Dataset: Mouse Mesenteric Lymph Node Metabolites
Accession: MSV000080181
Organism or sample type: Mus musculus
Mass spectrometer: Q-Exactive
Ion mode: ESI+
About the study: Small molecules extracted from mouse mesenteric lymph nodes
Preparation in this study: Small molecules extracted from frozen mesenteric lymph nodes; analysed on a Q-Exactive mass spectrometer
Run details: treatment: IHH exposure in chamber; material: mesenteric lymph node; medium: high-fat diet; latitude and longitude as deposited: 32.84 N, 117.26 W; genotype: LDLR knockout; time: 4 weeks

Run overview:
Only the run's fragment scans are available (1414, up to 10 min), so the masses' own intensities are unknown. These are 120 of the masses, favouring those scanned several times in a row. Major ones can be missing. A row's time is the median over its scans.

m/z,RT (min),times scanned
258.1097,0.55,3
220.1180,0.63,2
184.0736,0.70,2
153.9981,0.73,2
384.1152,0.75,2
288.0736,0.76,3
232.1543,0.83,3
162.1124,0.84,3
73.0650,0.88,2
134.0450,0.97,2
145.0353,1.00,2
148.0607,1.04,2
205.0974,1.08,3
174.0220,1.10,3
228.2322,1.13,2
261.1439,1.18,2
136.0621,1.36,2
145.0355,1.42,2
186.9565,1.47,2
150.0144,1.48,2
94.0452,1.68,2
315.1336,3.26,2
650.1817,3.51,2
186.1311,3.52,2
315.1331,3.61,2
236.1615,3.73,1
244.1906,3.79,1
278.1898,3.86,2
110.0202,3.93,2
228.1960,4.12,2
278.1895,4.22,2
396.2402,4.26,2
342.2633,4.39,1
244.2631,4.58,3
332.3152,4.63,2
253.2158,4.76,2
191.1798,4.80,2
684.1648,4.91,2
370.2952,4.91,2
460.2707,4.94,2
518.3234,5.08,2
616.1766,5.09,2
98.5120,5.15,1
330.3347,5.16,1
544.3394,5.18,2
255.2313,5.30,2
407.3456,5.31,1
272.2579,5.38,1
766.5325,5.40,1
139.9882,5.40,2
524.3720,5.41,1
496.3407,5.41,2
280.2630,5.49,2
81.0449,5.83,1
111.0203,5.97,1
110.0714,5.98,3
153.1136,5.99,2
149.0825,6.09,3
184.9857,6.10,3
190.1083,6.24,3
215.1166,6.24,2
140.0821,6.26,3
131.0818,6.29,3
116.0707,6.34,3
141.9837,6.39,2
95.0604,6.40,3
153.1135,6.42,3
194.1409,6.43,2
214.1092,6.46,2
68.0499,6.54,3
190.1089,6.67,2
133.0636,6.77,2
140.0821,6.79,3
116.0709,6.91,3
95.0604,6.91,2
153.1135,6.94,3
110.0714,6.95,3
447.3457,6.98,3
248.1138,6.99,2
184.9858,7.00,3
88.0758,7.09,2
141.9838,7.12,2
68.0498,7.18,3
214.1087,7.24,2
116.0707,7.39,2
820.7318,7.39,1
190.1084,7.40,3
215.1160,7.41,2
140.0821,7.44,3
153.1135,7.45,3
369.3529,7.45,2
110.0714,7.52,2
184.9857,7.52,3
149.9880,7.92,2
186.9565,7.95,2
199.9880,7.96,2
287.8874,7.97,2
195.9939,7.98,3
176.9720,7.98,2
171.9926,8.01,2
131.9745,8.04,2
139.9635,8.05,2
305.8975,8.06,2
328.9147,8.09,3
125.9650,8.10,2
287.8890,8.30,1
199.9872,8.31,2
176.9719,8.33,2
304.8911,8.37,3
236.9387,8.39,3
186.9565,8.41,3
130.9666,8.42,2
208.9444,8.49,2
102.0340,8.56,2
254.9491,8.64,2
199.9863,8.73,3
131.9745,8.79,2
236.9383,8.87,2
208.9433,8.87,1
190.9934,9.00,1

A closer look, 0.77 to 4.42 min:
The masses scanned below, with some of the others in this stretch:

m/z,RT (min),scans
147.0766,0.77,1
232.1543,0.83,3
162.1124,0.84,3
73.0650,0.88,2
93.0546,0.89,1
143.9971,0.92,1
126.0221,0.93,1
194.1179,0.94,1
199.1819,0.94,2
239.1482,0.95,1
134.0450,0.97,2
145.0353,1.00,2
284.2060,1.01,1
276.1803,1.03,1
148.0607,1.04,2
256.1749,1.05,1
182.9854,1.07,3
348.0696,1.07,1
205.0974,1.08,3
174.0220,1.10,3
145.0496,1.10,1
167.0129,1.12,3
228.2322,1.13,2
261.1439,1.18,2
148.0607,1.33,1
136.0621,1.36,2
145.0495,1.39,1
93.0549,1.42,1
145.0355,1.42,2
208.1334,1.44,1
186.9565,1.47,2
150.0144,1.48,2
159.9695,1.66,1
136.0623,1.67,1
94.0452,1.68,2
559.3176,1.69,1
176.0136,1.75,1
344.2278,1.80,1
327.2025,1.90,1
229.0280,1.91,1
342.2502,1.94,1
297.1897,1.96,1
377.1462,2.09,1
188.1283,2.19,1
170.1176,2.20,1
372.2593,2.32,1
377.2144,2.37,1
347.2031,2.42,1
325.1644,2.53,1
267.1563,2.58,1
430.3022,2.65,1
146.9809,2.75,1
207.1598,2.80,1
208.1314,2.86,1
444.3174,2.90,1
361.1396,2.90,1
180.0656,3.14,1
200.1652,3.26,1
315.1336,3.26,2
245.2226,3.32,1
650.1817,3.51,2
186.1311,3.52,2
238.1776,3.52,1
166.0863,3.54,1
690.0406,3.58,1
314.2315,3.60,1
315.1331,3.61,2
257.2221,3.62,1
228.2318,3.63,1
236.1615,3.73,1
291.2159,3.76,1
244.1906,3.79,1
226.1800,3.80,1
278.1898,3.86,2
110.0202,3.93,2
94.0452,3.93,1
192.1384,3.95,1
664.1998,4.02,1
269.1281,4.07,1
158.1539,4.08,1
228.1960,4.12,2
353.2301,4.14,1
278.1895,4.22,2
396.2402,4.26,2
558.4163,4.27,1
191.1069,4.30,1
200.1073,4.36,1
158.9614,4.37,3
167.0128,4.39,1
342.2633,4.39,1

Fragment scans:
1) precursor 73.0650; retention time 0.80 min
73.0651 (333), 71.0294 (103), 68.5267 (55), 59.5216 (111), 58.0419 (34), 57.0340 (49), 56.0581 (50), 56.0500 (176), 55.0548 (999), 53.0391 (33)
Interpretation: Likely formula C4H8O ([M+H]+, ion C4H9O+). Estimated probability 0.99. Likely class: Organooxygen compounds.
Possible structures for C4H8O [M+H]+ (probability):
- 2-methylpropanal, CC(C)C=O: 0.39
- Butanone, CCC(C)=O: 0.11
- something else: 0.50
Peak formulas, by exact mass:
- 55.0548 C4H7+ (loss of H2O)
- 57.0340 C3H5O+ (loss of CH4)
- 73.0651 C4H9O+ (precursor)

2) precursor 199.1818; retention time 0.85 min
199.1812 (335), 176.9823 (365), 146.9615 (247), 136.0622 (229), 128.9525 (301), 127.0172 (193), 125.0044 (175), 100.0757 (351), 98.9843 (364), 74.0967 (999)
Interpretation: Tentative composition C11H23N2O+. Much of the strong signal is not assigned to this ion.

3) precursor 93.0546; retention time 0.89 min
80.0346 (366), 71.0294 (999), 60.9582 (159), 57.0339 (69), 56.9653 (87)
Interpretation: Ion formula C3H9O3+; adduct and structure open. Much of the strong signal is not assigned to this ion.

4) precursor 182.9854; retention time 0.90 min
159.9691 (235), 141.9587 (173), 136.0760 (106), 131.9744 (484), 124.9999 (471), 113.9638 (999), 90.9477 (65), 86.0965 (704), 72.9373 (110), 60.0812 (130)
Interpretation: Probably not a sample metabolite as such: iron adduct ion, FeC5H7N2O2+. Estimated probability 0.93.

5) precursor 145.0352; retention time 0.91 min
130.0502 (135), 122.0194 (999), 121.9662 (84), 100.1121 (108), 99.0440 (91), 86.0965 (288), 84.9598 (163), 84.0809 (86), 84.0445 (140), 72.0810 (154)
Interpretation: Small ions: 84.0445 C4H6NO+.

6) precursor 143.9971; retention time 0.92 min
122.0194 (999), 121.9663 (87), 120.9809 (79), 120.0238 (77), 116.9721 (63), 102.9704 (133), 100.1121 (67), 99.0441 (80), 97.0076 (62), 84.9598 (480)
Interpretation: Likely inorganic or metal-containing ion. A better scan would help confirm this. Estimated probability 0.78.

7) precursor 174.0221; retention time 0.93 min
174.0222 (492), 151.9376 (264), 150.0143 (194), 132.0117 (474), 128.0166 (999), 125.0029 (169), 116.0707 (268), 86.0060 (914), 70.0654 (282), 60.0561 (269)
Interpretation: Likely formula C6H7NO3S ([M+H]+, ion C6H8NO3S+). Estimated probability 0.90.
Possible structures for C6H7NO3S [M+H]+ (probability):
- CC(=O)C1=NC(C(=O)O)CS1 (in silico): 0.17
- 7-oxo-4-thia-1-azabicyclo[3.2.0]heptane-2-carboxylic acid, O=C(O)C1CSC2CC(=O)N21: 0.11
- 7-oxo-4-thia-1-azabicyclo[3.2.0]heptane-3-carboxylic acid, O=C(O)C1CN2C(=O)CC2S1: 0.04
- something else: 0.68
Peak formulas, by exact mass:
- 70.0654 C4H8N+ (loss of C2O3S)
- 86.0060 C3H4NS+ (loss of C3H4O3)
- 128.0166 C5H6NOS+ (loss of CH2O2)
- 132.0117 C4H6NO2S+ (loss of C2H2O)
- 174.0222 C6H8NO3S+ (precursor)

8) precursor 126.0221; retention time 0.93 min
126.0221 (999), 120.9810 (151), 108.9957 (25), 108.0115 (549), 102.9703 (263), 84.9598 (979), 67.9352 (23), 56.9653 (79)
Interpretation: Taurine, NCCS(=O)(=O)O; C2H7NO3S, [M+H]+. No standard was run.

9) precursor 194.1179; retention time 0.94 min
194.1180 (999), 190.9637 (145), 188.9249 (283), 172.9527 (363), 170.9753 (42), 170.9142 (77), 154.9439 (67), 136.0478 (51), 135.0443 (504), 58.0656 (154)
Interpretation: Ion formula C11H16NO2+; adduct and structure open. A better scan would help confirm this.

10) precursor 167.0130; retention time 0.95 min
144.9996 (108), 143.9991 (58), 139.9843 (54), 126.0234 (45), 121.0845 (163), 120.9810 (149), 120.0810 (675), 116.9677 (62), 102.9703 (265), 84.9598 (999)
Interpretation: Probably not a sample metabolite as such: calcium adduct ion, CaC5H7N2O2+. Estimated probability 0.86.

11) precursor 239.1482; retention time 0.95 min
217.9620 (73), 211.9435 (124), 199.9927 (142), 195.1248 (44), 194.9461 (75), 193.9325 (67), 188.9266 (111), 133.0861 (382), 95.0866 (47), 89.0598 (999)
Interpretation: [M+H]+ of C10H22O6; best candidate, uncertain: pentaethylene glycol, OCCOCCOCCOCCOCCO. Estimated probability 0.60.
Possible structures for C10H22O6 [M+H]+ (probability):
- pentaethylene glycol, OCCOCCOCCOCCOCCO: 0.60
- something else: 0.40
Peak formulas, by exact mass:
- 89.0598 C4H9O2+ (loss of C6H14O4)
- 95.0866 C7H11+
- 133.0861 C6H13O3+ (loss of C4H10O3)

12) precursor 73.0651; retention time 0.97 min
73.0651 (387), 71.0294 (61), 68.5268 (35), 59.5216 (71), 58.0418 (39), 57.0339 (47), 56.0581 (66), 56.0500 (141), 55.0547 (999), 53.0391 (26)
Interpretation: Likely formula C4H8O ([M+H]+, ion C4H9O+). Estimated probability 0.99. Likely class: Organooxygen compounds.
Possible structures for C4H8O [M+H]+ (probability):
- 2-methylpropanal, CC(C)C=O: 0.39
- Butanone, CCC(C)=O: 0.11
- something else: 0.50
Peak formulas, by exact mass:
- 55.0547 C4H7+ (loss of H2O)
- 57.0339 C3H5O+ (loss of CH4)
- 73.0651 C4H9O+ (precursor)

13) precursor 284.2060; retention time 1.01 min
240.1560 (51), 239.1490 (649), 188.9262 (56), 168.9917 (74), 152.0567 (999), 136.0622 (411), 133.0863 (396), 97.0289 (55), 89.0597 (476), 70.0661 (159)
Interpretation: Tentative composition C12H30NO6+. Estimated probability 0.58.
Possible structures for C12H26O6 [M+NH4]+ (probability):
- 3,6,9,12,15-Pentaoxaheptadecan-1-ol, CCOCCOCCOCCOCCOCCO: 0.26
- something else: 0.74
Peak formulas, by exact mass:
- 89.0597 C4H9O2+
- 97.0289 C5H5O2+
- 133.0863 C6H13O3+
- 239.1490 C10H23O6+ (loss of C2H7N)

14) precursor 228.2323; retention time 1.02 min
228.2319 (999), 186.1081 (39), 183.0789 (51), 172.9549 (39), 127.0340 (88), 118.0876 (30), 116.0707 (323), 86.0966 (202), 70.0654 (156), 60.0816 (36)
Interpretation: Tentative composition C14H30NO+.

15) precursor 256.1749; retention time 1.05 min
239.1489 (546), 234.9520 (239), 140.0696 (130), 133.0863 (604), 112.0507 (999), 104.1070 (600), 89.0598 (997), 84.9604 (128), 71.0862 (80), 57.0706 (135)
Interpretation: Ion formula C10H26NO6+; adduct and structure open. Estimated probability 1.00. Likely class: Organooxygen compounds.
Peak formulas, by exact mass:
- 57.0706 C4H9+
- 71.0862 C5H11+
- 89.0598 C4H9O2+
- 133.0863 C6H13O3+
- 239.1489 C10H23O6+ (loss of NH3)

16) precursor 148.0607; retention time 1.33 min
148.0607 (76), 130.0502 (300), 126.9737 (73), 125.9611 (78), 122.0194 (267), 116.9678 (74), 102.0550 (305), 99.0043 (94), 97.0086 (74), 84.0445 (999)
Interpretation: Likely glutamic acid, NC(CCC(=O)O)C(=O)O (C5H9NO4, [M+H]+). A better scan would help confirm this. Estimated probability 0.78.
Possible structures for C5H9NO4 [M+H]+ (probability):
- glutamic acid, NC(CCC(=O)O)C(=O)O: 0.78
- something else: 0.22
Peak formulas, by exact mass:
- 84.0445 C4H6NO+ (loss of CH2O2 + H2O)
- 102.0550 C4H8NO2+ (loss of CH2O2)
- 130.0502 C5H8NO3+ (loss of H2O)
- 148.0607 C5H10NO4+ (precursor)

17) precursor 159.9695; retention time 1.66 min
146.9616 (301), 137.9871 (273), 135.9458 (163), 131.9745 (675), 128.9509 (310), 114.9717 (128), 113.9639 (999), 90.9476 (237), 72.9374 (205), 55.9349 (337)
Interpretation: Likely inorganic or metal-containing ion. Estimated probability 0.80.

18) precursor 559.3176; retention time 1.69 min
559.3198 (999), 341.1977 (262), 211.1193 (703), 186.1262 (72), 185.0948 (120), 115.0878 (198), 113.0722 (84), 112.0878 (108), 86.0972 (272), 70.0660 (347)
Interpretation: Small ions: 115.0878 C5H11N2O+, 86.0972 C5H12N+, 70.0660 C4H8N+. Commonly read as 86.0972 (leucine or isoleucine immonium), 70.0660 (proline immonium), though other structures fit.

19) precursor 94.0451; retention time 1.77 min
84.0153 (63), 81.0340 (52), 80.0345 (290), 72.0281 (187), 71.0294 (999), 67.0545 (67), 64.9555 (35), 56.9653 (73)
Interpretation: Unassigned.

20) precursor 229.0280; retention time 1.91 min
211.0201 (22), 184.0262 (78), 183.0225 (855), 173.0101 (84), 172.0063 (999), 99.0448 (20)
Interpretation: Likely formula C8H8N2O4S ([M+H]+, ion C8H9N2O4S+). Estimated probability 0.85. Likely class: Carboxylic acids and derivatives.
Possible structures for C8H8N2O4S [M+H]+ (probability):
- CC(=O)c1nc(C(=O)NCC(=O)O)cs1 (in silico): 0.20
- something else: 0.80
Peak formulas, by exact mass:
- 172.0063 C6H6NO3S+ (loss of C2H3NO)
- 183.0225 C7H7N2O2S+ (loss of CH2O2)

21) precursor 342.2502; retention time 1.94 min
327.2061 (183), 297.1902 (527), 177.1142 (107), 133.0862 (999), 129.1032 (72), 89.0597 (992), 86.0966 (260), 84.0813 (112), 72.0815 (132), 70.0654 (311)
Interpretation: Tentative composition C15H36NO7+. Estimated probability 0.79.
Peak formulas, by exact mass:
- 89.0597 C4H9O2+
- 133.0862 C6H13O3+
- 177.1142 C11H15NO+•
- 297.1902 C13H29O7+ (loss of C2H7N)

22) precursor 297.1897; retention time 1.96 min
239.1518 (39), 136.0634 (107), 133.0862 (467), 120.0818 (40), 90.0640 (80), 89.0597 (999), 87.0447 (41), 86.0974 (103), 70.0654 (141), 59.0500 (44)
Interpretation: Small ions: 89.0597 C4H9O2+, 86.0974 C5H12N+, 70.0654 C4H8N+. Commonly read as 89.0597 (polyethylene glycol unit), though other structures fit.

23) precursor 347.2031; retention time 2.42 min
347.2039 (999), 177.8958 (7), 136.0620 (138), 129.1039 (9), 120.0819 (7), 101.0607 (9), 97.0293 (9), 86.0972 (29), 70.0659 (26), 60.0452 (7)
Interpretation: Small ions: 120.0819 C8H10N+, 101.0607 C5H9O2+, 97.0293 C5H5O2+, 86.0972 C5H12N+, 70.0659 C4H8N+, 60.0452 C2H6NO+. Commonly read as 86.0972 (leucine or isoleucine immonium), 70.0659 (proline immonium), though other structures fit.

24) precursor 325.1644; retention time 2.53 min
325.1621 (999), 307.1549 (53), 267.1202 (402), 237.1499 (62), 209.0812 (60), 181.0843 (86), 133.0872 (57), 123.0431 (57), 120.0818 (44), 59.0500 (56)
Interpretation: Losses from the precursor: H2O to 307.1549. Small ions: 120.0818 C8H10N+, 59.0500 C3H7O+.

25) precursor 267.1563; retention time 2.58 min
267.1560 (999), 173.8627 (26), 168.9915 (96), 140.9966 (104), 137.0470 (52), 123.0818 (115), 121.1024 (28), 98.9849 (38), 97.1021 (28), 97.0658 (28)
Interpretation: Tentative composition C13H24NaO4+. A better scan would help confirm this.

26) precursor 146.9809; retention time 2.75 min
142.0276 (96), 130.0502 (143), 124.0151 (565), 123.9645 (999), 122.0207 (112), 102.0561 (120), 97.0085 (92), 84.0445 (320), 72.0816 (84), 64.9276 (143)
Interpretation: Not annotated.

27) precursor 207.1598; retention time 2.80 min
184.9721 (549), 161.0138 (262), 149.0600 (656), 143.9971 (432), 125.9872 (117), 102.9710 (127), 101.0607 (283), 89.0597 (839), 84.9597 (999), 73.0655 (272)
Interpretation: Ion formula C10H23O4+; adduct and structure open. Much of the strong signal is not assigned to this ion.

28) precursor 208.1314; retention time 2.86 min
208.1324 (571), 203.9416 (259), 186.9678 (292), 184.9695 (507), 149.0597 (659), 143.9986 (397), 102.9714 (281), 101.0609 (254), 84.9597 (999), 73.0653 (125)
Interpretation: Small ions: 101.0609 C5H9O2+, 73.0653 C4H9O+.

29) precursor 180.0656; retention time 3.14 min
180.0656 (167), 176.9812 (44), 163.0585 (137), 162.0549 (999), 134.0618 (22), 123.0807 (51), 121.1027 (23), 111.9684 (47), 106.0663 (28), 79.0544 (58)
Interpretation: Losses from the precursor: H2O to 162.0549. Ranked ion formulas (unconfirmed): C9H10NO3+ 0.94. If right, neutral C9H9NO3, [M+H]+. If C9H10NO3+: fragments: 162.0549 C9H8NO2+, 79.0544 C6H7+. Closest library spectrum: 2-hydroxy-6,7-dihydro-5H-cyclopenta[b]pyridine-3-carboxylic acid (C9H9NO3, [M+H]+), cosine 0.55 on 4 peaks; too weak to name it.

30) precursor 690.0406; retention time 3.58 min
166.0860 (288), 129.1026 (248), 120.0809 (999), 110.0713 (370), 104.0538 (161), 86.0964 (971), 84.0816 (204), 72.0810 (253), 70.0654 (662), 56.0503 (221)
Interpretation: Small ions: 120.0809 C8H10N+, 86.0964 C5H12N+, 84.0816 C5H10N+, 72.0810 C4H10N+, 70.0654 C4H8N+, 56.0503 C3H6N+. Commonly read as 120.0809 (phenylalanine immonium), 86.0964 (leucine or isoleucine immonium), 84.0816 (lysine or pipecolate immonium), though other structures fit.

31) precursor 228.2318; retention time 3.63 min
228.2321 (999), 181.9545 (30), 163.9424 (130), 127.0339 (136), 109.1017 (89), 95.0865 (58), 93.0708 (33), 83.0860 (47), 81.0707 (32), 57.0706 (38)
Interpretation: Tentative composition C14H30NO+.

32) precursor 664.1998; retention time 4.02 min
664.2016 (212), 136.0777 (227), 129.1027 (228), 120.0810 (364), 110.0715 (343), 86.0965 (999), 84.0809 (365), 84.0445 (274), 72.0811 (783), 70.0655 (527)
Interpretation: Small ions: 120.0810 C8H10N+, 86.0965 C5H12N+, 84.0809 C5H10N+, 84.0445 C4H6NO+, 72.0811 C4H10N+, 70.0655 C4H8N+. Commonly read as 120.0810 (phenylalanine immonium), 86.0965 (leucine or isoleucine immonium), 84.0809 (lysine or pipecolate immonium), though other structures fit.

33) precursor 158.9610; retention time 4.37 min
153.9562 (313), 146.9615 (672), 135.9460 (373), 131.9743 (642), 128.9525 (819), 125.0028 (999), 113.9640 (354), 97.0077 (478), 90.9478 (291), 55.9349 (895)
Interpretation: Likely inorganic or metal-containing ion. Estimated probability 0.80.

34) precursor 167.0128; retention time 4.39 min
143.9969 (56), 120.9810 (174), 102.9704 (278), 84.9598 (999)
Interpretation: Likely inorganic or metal-containing ion. Estimated probability 0.80.

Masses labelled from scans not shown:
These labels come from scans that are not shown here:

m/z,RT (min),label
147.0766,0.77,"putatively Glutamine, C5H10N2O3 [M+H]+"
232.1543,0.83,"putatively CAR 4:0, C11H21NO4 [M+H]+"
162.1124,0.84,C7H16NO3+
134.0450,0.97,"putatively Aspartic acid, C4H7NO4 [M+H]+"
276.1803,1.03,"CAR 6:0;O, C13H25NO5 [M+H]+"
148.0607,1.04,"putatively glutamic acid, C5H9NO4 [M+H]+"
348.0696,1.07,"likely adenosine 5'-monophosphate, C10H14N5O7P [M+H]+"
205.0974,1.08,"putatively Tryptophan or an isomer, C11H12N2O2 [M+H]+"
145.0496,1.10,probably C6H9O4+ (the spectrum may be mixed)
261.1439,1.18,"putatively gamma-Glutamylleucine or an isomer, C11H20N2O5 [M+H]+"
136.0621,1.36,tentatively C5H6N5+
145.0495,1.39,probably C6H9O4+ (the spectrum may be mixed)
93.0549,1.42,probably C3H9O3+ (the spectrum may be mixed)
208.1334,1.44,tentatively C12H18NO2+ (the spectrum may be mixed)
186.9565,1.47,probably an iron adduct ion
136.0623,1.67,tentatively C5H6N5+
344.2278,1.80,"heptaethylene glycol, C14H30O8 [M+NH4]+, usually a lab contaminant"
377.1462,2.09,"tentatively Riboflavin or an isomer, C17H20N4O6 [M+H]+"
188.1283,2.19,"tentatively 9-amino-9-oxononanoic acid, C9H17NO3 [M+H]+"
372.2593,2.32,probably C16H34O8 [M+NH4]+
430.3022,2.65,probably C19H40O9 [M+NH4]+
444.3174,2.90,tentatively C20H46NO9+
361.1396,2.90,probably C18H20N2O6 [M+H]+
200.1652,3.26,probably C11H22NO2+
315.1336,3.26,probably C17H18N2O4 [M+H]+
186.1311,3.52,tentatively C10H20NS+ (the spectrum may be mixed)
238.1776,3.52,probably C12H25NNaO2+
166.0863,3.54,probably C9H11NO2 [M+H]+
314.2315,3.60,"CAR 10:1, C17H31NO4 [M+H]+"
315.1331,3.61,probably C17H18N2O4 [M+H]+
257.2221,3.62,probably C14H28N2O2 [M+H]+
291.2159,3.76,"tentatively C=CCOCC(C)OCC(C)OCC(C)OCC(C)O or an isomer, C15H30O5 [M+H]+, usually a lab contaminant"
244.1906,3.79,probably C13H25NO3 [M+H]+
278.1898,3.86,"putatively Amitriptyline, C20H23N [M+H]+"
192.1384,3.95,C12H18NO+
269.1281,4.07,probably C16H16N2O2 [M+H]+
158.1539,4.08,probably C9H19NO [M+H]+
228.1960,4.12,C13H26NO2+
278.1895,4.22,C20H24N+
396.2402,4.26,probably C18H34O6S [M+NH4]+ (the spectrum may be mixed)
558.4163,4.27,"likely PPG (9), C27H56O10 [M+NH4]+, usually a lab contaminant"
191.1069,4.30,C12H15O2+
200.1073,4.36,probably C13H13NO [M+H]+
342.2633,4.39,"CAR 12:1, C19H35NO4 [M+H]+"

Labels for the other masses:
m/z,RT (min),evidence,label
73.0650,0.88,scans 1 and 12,probably C4H8O [M+H]+
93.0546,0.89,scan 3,probably C3H9O3+ (the spectrum may be mixed)
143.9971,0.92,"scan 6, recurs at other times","probably an inorganic or metal-containing ion (perhaps background, or a peak's tail)"
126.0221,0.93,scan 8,"likely Taurine, C2H7NO3S [M+H]+"
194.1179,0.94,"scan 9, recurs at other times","probably C11H16NO2+ (perhaps background, or a peak's tail)"
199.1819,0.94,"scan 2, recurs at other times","tentatively C11H23N2O+ (the spectrum may be mixed) (perhaps background, or a peak's tail)"
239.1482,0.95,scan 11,"tentatively pentaethylene glycol, C10H22O6 [M+H]+, usually a lab contaminant"
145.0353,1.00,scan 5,unknown
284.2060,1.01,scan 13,tentatively C12H30NO6+
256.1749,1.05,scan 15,C10H26NO6+
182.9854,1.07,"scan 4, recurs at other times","probably an iron adduct ion (perhaps background, or a peak's tail)"
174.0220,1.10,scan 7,probably C6H7NO3S [M+H]+
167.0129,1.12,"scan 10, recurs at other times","probably a calcium adduct ion (perhaps background, or a peak's tail)"
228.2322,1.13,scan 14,tentatively C14H30NO+
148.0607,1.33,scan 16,"likely glutamic acid, C5H9NO4 [M+H]+"
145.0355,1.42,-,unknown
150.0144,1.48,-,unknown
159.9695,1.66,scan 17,probably an inorganic or metal-containing ion
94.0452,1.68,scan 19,unknown
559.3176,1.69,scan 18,unknown
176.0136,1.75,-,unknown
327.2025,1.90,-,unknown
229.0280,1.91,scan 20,probably C8H8N2O4S [M+H]+
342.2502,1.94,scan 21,tentatively C15H36NO7+
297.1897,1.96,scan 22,unknown
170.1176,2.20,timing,probably [M+H-H2O]+ of the molecule that gives 188.1283 (tentatively 9-amino-9-oxononanoic acid)
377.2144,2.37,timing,probably [M+Na]+ of the molecule that gives 372.2593 (C16H34O8)
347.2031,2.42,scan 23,unknown
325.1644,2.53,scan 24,unknown
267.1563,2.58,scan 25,tentatively C13H24NaO4+
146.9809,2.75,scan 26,unknown
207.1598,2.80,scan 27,probably C10H23O4+ (the spectrum may be mixed)
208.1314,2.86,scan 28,unknown
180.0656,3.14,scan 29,unknown
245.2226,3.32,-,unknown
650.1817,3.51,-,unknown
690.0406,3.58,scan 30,unknown
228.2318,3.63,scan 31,tentatively C14H30NO+
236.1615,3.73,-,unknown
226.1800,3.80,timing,probably [M+H-H2O]+ of the molecule that gives 244.1906 (C13H25NO3)
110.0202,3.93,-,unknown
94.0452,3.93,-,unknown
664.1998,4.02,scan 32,unknown
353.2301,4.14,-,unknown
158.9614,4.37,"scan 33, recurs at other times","probably an inorganic or metal-containing ion (perhaps background, or a peak's tail)"
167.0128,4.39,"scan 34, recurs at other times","probably an inorganic or metal-containing ion (perhaps background, or a peak's tail)"

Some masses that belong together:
- At 2.19 min, 2 masses probably come from one molecule, tentatively 9-amino-9-oxononanoic acid (C9H17NO3): 188.1283 [M+H]+ and 170.1176 [M+H-H2O]+.
- At 2.32 min, 2 masses probably come from one molecule, C16H34O8: 372.2593 [M+NH4]+ and 377.2144 [M+Na]+.
- At 3.79 min, 2 masses probably come from one molecule, C13H25NO3: 244.1906 [M+H]+ and 226.1800 [M+H-H2O]+.